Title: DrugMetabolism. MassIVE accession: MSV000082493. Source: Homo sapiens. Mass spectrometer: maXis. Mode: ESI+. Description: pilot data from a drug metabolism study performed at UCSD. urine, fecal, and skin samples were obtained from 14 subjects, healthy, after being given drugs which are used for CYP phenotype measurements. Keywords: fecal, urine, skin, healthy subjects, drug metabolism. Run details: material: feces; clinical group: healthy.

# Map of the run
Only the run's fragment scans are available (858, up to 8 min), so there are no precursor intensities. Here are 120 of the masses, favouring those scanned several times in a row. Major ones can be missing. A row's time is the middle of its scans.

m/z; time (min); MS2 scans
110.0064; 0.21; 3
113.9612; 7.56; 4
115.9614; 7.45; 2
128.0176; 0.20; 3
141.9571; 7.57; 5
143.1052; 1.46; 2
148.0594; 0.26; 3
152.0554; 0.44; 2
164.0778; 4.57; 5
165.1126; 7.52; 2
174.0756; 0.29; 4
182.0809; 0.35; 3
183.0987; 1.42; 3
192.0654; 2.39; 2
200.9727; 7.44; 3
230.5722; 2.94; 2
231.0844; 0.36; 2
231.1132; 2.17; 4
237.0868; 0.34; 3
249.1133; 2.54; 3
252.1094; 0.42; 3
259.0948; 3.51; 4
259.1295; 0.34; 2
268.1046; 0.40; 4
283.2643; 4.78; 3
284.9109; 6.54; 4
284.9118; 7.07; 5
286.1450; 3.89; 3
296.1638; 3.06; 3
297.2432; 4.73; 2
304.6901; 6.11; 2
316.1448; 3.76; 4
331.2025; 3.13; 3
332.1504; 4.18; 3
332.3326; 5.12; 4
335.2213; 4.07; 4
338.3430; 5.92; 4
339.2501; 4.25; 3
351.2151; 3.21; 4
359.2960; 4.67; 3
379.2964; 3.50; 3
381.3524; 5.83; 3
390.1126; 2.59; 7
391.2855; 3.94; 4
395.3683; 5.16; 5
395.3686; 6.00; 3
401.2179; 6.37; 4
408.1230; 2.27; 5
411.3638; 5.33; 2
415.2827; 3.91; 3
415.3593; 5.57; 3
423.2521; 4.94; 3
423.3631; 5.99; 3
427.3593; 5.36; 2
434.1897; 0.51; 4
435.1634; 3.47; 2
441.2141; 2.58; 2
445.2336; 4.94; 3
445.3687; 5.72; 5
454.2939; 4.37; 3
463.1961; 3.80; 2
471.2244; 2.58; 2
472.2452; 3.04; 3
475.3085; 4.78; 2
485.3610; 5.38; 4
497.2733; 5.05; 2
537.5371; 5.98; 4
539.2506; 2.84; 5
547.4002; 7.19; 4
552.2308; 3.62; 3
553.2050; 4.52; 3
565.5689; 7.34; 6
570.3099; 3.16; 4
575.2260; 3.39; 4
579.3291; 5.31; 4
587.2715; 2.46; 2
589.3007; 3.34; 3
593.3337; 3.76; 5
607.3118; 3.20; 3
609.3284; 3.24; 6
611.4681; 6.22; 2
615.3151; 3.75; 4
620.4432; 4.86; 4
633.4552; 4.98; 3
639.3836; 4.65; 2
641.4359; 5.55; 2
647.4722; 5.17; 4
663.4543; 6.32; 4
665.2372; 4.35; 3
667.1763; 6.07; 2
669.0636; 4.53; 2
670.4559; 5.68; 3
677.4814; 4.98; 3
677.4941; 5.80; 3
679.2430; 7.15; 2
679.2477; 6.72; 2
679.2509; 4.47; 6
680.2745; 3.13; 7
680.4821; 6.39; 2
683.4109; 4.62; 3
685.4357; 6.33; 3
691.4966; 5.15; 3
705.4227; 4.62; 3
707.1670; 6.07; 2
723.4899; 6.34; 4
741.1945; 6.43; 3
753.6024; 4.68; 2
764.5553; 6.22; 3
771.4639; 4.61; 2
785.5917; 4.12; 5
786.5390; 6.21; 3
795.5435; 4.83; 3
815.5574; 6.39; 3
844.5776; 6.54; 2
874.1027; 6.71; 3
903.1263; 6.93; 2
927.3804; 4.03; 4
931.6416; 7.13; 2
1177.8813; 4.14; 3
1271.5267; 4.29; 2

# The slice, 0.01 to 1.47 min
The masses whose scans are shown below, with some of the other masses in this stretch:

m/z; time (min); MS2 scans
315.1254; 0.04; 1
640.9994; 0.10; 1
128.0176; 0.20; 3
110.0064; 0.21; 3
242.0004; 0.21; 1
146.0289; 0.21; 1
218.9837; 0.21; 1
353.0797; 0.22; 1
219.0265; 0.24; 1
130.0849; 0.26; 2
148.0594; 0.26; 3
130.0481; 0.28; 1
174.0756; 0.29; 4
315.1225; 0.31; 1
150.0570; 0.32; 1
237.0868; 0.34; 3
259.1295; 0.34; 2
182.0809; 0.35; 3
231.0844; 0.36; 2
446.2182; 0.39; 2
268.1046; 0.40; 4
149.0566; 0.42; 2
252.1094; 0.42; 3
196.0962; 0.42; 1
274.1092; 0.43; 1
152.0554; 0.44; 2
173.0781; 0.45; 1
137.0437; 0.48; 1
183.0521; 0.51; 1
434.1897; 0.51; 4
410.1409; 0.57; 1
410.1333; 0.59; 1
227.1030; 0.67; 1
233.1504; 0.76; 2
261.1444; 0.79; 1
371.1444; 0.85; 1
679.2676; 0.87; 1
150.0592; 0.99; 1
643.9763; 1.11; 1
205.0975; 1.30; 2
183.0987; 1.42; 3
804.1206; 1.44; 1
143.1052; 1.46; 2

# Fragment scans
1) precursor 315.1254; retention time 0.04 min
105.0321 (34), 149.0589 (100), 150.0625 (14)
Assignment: Likely Diethylene glycol dibenzoate, O=C(OCCOCCOC(=O)c1ccccc1)c1ccccc1 (C18H18O5, [M+H]+). (p = 0.89).
Peak assignments:
149.0589 C9H9O2+ (piece *CCOC(=O)c1ccccc1)
105.0321 C7H5O+ benzoyl
Structure candidates for C18H18O5 [M+H]+, most likely first:
0.89 Diethylene glycol dibenzoate, O=C(OCCOCCOC(=O)c1ccccc1)c1ccccc1
0.11 none of these

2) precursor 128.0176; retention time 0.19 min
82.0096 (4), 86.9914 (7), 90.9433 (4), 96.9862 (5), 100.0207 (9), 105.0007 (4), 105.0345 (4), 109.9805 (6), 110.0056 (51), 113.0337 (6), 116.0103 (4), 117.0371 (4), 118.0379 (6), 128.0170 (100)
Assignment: Tentatively Pyrithione, On1ccccc1=S (C5H5NOS, [M+H]+). A better scan would help confirm this. (p = 0.62).
Peak assignments:
128.0170 C5H6NOS+ precursor
110.0056 C5H4NS+ (loss of H2O)
100.0207 C4H6NS+ (loss of CO)
Structure candidates for C5H5NOS [M+H]+, most likely first:
0.62 Pyrithione, On1ccccc1=S
0.38 none of these

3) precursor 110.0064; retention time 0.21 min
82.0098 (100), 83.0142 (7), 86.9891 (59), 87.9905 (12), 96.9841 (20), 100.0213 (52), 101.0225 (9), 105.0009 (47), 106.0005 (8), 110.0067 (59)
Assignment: Elutes with scan 2, and the two masses fit one molecule, C5H5NOS, as [M+H]+ there and [M+H-H2O]+ here. That would make the ion C5H4NS+.

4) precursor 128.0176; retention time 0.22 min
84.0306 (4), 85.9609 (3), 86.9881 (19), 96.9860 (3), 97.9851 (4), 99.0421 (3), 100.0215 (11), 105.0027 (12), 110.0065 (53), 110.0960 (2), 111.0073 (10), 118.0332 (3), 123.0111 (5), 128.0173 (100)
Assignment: Ion formula C5H6NOS+; adduct and structure open. A better scan would help confirm this. (p = 0.96).
Peak assignments:
128.0173 C5H6NOS+ precursor
110.0065 C5H4NS+ (loss of H2O)
100.0215 C4H6NS+ (loss of CO)
86.9881 C3H3OS+ (loss of C2H3N)

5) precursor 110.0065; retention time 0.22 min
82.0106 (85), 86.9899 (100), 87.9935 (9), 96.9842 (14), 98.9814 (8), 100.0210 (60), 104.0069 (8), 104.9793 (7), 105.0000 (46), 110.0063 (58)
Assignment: Comes out with scan 2, and together they fit one molecule, C5H5NOS, as [M+H]+ there and [M+H-H2O]+ here. So this ion is probably C5H4NS+.

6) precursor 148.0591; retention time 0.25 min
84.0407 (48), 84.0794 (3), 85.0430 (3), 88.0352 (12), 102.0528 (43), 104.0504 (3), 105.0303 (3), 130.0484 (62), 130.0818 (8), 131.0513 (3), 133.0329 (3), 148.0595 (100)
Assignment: Likely glutamic acid, NC(CCC(=O)O)C(=O)O (C5H9NO4, [M+H]+). A better scan would help confirm this. (p = 0.87).
Peak assignments:
148.0595 C5H10NO4+ precursor
130.0484 C5H8NO3+ (loss of H2O)
102.0528 C4H8NO2+ (loss of CH2O2)
Structure candidates for C5H9NO4 [M+H]+, most likely first:
0.87 glutamic acid, NC(CCC(=O)O)C(=O)O
0.13 none of these

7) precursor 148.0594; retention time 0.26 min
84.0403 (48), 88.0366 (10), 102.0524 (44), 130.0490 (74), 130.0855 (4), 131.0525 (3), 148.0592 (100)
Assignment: Ion formula C5H10NO4+; adduct and structure open. A better scan would help confirm this.

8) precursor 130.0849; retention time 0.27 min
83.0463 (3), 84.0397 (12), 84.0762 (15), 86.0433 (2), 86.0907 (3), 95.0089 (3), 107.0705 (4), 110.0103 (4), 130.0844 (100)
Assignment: Tentative composition C6H12NO2+. A better scan would help confirm this.

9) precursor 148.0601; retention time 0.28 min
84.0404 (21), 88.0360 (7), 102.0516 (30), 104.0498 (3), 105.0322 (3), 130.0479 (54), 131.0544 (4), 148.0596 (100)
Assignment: Ion formula C5H10NO4+; adduct and structure open. A better scan would help confirm this.

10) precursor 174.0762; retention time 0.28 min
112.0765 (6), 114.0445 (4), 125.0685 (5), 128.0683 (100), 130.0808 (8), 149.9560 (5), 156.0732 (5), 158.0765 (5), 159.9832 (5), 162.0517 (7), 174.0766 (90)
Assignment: Ion C7H12NO4+, likely [M+H]+ of C7H11NO4; structure open. (p = 0.93).
Peak assignments:
174.0766 C7H12NO4+ precursor
128.0683 C6H10NO2+ (loss of CH2O2)
112.0765 C6H10NO+ (loss of CH2O3)

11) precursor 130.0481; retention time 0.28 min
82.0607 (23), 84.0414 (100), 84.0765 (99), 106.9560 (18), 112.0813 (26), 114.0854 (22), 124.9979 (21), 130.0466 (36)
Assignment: Ion formula C3H9NNaO3+; adduct and structure open. A better scan would help confirm this.

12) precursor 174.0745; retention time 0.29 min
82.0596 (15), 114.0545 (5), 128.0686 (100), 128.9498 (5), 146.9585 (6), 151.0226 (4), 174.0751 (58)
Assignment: Ion C7H12NO4+, likely [M+H]+ of C7H11NO4; structure open. A better scan would help confirm this. (p = 0.91).
Peak assignments:
174.0751 C7H12NO4+ precursor
128.0686 C6H10NO2+ (loss of CH2O2)
114.0545 C5H8NO2+ (loss of C2H4O2)
Structure candidates for C7H11NO4 [M+H]+, most likely first:
0.28 ACPD, NC1(C(=O)O)CCC(C(=O)O)C1
0.72 none of these

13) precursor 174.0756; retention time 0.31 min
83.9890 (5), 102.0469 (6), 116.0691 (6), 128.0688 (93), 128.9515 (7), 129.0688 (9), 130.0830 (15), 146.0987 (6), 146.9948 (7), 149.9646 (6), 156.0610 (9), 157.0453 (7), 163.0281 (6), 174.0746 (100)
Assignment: Ion C7H12NO4+, likely [M+H]+ of C7H11NO4; structure open. (p = 0.98).
Peak assignments:
174.0746 C7H12NO4+ precursor
128.0688 C6H10NO2+ (loss of CH2O2)
116.0691 C5H10NO2+ (loss of C2H2O2)
Structure candidates for C7H11NO4 [M+H]+, most likely first:
0.31 ACPD, NC1(C(=O)O)CCC(C(=O)O)C1
0.69 none of these

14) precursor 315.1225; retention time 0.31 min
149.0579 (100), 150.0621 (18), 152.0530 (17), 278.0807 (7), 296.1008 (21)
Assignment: Likely Diethylene glycol dibenzoate, O=C(OCCOCCOC(=O)c1ccccc1)c1ccccc1 (C18H18O5, [M+H]+). A better scan would help confirm this. (p = 0.83).
Peak assignments:
149.0579 C9H9O2+ (piece *CCOC(=O)c1ccccc1)
Structure candidates for C18H18O5 [M+H]+, most likely first:
0.83 Diethylene glycol dibenzoate, O=C(OCCOCCOC(=O)c1ccccc1)c1ccccc1
0.17 none of these

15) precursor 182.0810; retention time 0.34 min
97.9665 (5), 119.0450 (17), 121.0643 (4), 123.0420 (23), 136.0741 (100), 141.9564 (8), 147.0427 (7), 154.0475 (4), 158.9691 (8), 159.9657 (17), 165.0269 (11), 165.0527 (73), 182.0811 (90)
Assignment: [M+H]+ of C9H11NO3: Tyrosine, NC(Cc1ccc(O)cc1)C(=O)O. A better scan would help confirm this. (p = 0.91).
Peak assignments:
182.0811 C9H12NO3+ precursor
165.0527 C9H9O3+ (loss of NH3)
154.0475 C7H8NO3+ (loss of C2H4)
147.0427 C9H7O2+ (loss of H2O + NH3)
136.0741 C8H10NO+ tyrosine immonium
123.0420 C7H7O2+ (loss of C2H5NO)
121.0643 C8H9O+ (loss of CH3NO2)
Structure candidates for C9H11NO3 [M+H]+, most likely first:
0.91 Tyrosine, NC(Cc1ccc(O)cc1)C(=O)O
0.09 none of these

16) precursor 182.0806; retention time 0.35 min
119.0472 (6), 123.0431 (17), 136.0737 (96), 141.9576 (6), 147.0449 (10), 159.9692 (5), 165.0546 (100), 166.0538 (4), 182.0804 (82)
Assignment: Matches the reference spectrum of Tyrosine. Formula C9H11NO3, ion [M+H]+, structure NC(Cc1ccc(O)cc1)C(=O)O.
Peak assignments:
182.0804 C9H12NO3+ precursor
165.0546 C9H9O3+ (loss of NH3)
147.0449 C9H7O2+ (loss of H2O + NH3)
136.0737 C8H10NO+ (loss of CH2O2)
123.0431 C7H7O2+ (loss of C2H5NO)
119.0472 C8H7O+ (loss of CH5NO2)

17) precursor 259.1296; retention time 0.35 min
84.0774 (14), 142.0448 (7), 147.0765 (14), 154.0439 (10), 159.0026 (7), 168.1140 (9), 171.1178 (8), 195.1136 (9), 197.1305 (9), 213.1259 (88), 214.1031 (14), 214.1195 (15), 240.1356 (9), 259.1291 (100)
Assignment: Tentative composition C11H19N2O5+. A better scan would help confirm this.

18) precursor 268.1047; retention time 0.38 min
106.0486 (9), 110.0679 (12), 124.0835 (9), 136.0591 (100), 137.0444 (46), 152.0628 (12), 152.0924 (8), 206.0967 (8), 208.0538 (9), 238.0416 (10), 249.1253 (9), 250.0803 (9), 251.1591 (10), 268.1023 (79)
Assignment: Tentatively Adenosine, Nc1ncnc2c1ncn2C1OC(CO)C(O)C1O or a related isomer (C10H13N5O4, [M+H]+). (p = 0.56). Likely class: Purine nucleosides.
Peak assignments:
268.1023 C10H14N5O4+ precursor
137.0444 C5H5N4O+
136.0591 C4H10NO4+
106.0486 C3H8NO3+
Structure candidates for C10H13N5O4 [M+H]+, most likely first:
0.22 Adenosine, Nc1ncnc2c1ncn2C1OC(CO)C(O)C1O
0.05 2-(6-aminopurin-9-yl)-5-methoxyoxolane-3,4-diol, COC1OC(n2cnc3c(N)ncnc32)C(O)C1O
0.73 none of these

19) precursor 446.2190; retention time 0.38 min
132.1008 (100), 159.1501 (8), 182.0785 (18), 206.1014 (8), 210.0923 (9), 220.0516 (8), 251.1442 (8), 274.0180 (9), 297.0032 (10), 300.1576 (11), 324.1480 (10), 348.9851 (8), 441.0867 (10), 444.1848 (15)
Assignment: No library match. Formula: undetermined. Losses from the precursor: C6H10O4 to 300.1576. Small ions: 159.1501 C8H19N2O+.

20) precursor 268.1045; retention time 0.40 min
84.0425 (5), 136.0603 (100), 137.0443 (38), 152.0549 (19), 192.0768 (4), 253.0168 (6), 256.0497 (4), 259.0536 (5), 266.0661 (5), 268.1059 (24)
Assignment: Likely Adenosine, Nc1ncnc2c1ncn2C1OC(CO)C(O)C1O (C10H13N5O4, [M+H]+). (p = 0.74).
Peak assignments:
268.1059 C10H14N5O4+ precursor
192.0768 C9H10N3O2+ (loss of CH4N2O2)
152.0549 C5H6N5O+
137.0443 C5H5N4O+
Structure candidates for C10H13N5O4 [M+H]+, most likely first:
0.74 Adenosine, Nc1ncnc2c1ncn2C1OC(CO)C(O)C1O
0.26 none of these

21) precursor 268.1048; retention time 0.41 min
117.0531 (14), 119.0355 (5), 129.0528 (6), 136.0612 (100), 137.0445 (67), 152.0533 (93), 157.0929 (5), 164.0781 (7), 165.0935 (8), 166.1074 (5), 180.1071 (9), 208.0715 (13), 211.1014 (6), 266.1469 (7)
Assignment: Ion C10H14N5O4+, likely [M+H]+ of C10H13N5O4; structure open. (p = 0.70).
Peak assignments:
208.0715 C9H10N3O3+ (loss of CH4N2O)
166.1074 C7H12N5+
137.0445 C5H5N4O+
136.0612 C5H6N5+
119.0355 C5H3N4+
117.0531 C5H9O3+
Structure candidates for C10H13N5O4 [M+H]+, most likely first:
0.13 2'-Deoxyguanosine, N=c1nc(O)c2ncn(C3CC(O)C(CO)O3)c2[nH]1
0.07 Adenosine, Nc1ncnc2c1ncn2C1OC(CO)C(O)C1O
0.05 Nc1nc(=O)c2ncn(C3OC(CO)CC3O)c2[nH]1
0.03 Oxetanocin G, N=c1nc(O)c2ncn(C3OC(CO)C3CO)c2[nH]1
0.72 none of these

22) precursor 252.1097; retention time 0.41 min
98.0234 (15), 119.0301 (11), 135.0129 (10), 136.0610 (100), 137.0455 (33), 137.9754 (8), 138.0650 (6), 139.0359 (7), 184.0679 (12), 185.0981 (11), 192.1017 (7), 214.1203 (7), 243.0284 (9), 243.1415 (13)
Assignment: Ion C10H14N5O3+, likely [M+H]+ of C10H13N5O3; structure open. (p = 0.91).
Peak assignments:
137.0455 C5H5N4O+
136.0610 C5H6N5+
98.0234 C4H4NO2+
Structure candidates for C10H13N5O3 [M+H]+, most likely first:
0.13 cordycepin, Nc1ncnc2c1ncn2C1OC(CO)CC1O
0.05 5'-deoxyadenosine, CC1OC(n2cnc3c(N)ncnc32)C(O)C1O
0.04 Oxetanocin A, Nc1ncnc2c1ncn2C1OC(CO)C1CO
0.78 none of these

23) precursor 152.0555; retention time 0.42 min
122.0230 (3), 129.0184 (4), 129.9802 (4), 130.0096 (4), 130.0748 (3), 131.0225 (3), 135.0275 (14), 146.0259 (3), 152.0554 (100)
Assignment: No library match. Formula candidates: C5H14NS2+ 0.43. Losses from the precursor: NH3 to 135.0275.

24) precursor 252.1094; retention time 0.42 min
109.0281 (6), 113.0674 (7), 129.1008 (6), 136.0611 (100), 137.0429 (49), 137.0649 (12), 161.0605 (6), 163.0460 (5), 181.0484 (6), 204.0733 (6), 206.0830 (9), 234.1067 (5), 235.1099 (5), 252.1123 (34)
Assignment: Ion C10H14N5O3+, likely [M+H]+ of C10H13N5O3; structure open. (p = 0.85). Likely class: Imidazopyrimidines. A better scan would help confirm this.
Peak assignments:
136.0611 C5H6N5+
109.0281 C6H5O2+
Structure candidates for C10H13N5O3 [M+H]+, most likely first:
0.12 cordycepin, Nc1ncnc2c1ncn2C1OC(CO)CC1O
0.04 5'-deoxyadenosine, CC1OC(n2cnc3c(N)ncnc32)C(O)C1O
0.03 Oxetanocin A, Nc1ncnc2c1ncn2C1OC(CO)C1CO
0.81 none of these

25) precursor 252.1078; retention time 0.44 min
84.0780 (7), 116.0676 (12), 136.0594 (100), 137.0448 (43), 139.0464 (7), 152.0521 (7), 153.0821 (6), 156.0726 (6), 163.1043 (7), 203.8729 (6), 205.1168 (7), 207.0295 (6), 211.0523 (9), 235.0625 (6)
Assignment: Ion C10H14N5O3+, likely [M+H]+ of C10H13N5O3; structure open. A better scan would help confirm this. (p = 0.85).
Peak assignments:
137.0448 C5H5N4O+
136.0594 C5H6N5+
Structure candidates for C10H13N5O3 [M+H]+, most likely first:
0.12 cordycepin, Nc1ncnc2c1ncn2C1OC(CO)CC1O
0.04 5'-deoxyadenosine, CC1OC(n2cnc3c(N)ncnc32)C(O)C1O
0.03 Oxetanocin A, Nc1ncnc2c1ncn2C1OC(CO)C1CO
0.81 none of these

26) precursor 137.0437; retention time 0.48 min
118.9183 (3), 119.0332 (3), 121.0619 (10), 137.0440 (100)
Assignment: Tentative composition C4H9O5+.

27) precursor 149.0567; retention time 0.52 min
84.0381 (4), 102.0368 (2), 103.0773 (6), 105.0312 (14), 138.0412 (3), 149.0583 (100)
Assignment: Tentative composition C7H10NaO2+. A better scan would help confirm this.

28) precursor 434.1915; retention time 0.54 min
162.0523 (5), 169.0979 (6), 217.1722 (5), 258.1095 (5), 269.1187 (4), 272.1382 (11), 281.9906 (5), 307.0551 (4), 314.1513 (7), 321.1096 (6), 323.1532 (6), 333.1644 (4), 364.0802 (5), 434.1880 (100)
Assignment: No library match. Formula: undetermined. Losses from the precursor: C6H10O5 to 272.1382.

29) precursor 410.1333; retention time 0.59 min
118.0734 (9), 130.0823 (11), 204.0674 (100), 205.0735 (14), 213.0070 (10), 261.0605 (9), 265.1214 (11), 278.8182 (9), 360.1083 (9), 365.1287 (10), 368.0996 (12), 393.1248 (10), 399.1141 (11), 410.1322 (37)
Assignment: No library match. Formula candidates: C19H19F3N3O4+ 0.23.

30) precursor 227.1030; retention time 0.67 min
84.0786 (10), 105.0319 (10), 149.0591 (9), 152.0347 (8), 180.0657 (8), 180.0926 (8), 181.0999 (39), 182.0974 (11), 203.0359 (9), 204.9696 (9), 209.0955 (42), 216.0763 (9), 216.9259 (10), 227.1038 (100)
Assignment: Tentative composition C10H15N2O4+. A better scan would help confirm this.

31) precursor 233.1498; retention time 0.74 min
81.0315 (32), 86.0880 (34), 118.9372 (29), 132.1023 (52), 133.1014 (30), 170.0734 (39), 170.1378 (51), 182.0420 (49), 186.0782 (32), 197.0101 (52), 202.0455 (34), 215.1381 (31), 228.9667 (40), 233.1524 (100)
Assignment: Ion formula C10H21N2O4+; adduct and structure open. A better scan would help confirm this.

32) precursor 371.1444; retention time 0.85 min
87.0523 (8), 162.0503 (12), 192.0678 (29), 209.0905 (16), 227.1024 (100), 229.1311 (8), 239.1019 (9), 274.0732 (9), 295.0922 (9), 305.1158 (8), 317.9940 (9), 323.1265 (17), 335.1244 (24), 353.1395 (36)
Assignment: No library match. Formula: undetermined. Losses from the precursor: 2 H2O to 335.1244, C6H10O5 to 209.0905.

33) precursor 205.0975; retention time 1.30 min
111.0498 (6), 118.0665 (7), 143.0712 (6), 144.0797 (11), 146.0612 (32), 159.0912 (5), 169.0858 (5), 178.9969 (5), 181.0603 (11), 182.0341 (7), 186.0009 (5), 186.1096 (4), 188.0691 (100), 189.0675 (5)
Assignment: Likely Tryptophan, NC(Cc1c[nH]c2ccccc12)C(=O)O (C11H12N2O2, [M+H]+). (p = 0.72). Likely class: Indoles and derivatives. A better scan would help confirm this.
Peak assignments:
188.0691 C11H10NO2+ (loss of NH3)
159.0912 C10H11N2+ tryptophan immonium
144.0797 C10H10N+ (loss of CH3NO2)
Structure candidates for C11H12N2O2 [M+H]+, most likely first:
0.72 Tryptophan, NC(Cc1c[nH]c2ccccc12)C(=O)O
0.28 none of these

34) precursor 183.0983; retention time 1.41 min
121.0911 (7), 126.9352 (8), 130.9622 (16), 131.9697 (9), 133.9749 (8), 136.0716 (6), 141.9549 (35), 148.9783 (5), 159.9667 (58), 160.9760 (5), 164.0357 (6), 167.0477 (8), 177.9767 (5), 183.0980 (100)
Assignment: Reads as inorganic or metal-containing ion. A better scan would help confirm this. (p = 0.78)

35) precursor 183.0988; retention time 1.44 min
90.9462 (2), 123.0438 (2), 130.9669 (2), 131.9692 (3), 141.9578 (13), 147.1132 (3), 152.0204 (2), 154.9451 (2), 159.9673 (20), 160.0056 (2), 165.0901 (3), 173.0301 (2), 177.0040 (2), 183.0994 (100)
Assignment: Reads as inorganic or metal-containing ion. A better scan would help confirm this. (p = 0.78)

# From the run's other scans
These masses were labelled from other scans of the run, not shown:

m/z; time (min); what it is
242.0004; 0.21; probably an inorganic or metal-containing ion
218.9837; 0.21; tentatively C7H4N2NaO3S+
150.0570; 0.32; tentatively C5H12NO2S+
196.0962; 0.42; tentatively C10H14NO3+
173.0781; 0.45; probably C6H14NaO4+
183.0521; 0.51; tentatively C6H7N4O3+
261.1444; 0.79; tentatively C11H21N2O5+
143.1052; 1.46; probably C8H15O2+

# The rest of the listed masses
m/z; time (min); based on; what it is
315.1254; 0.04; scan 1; likely Diethylene glycol dibenzoate, C18H18O5 [M+H]+, usually a lab contaminant
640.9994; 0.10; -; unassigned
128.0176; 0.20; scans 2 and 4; tentatively Pyrithione, C5H5NOS [M+H]+
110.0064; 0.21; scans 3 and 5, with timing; probably [M+H-H2O]+ of the molecule that gives 128.0176 (tentatively Pyrithione)
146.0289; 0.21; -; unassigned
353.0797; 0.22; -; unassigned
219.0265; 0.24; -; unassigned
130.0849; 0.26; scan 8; tentatively C6H12NO2+
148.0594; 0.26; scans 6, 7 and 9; likely glutamic acid, C5H9NO4 [M+H]+
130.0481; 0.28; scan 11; probably C3H9NNaO3+
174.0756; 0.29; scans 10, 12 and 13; probably C7H11NO4 [M+H]+
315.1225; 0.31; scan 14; likely Diethylene glycol dibenzoate, C18H18O5 [M+H]+, usually a lab contaminant
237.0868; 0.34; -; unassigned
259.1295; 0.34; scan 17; tentatively C11H19N2O5+
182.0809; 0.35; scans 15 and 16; likely Tyrosine, C9H11NO3 [M+H]+
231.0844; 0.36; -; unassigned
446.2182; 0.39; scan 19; unassigned
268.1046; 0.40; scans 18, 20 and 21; likely Adenosine, C10H13N5O4 [M+H]+
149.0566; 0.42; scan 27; tentatively C7H10NaO2+
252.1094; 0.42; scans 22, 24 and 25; probably C10H13N5O3 [M+H]+
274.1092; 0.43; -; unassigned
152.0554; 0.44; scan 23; unassigned
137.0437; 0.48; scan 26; tentatively C4H9O5+
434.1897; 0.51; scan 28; unassigned
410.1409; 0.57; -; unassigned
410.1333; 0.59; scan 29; unassigned
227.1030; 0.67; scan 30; tentatively C10H15N2O4+
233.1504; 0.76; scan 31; probably C10H21N2O4+
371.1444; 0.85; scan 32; unassigned
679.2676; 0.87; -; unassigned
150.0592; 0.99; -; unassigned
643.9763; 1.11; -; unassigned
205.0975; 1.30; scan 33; likely Tryptophan, C11H12N2O2 [M+H]+
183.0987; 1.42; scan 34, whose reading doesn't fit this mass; unassigned
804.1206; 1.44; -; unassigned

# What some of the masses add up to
- At 0.20 min, 2 masses probably come from one molecule, tentatively Pyrithione (C5H5NOS): 128.0176 [M+H]+ and 110.0064 [M+H-H2O]+.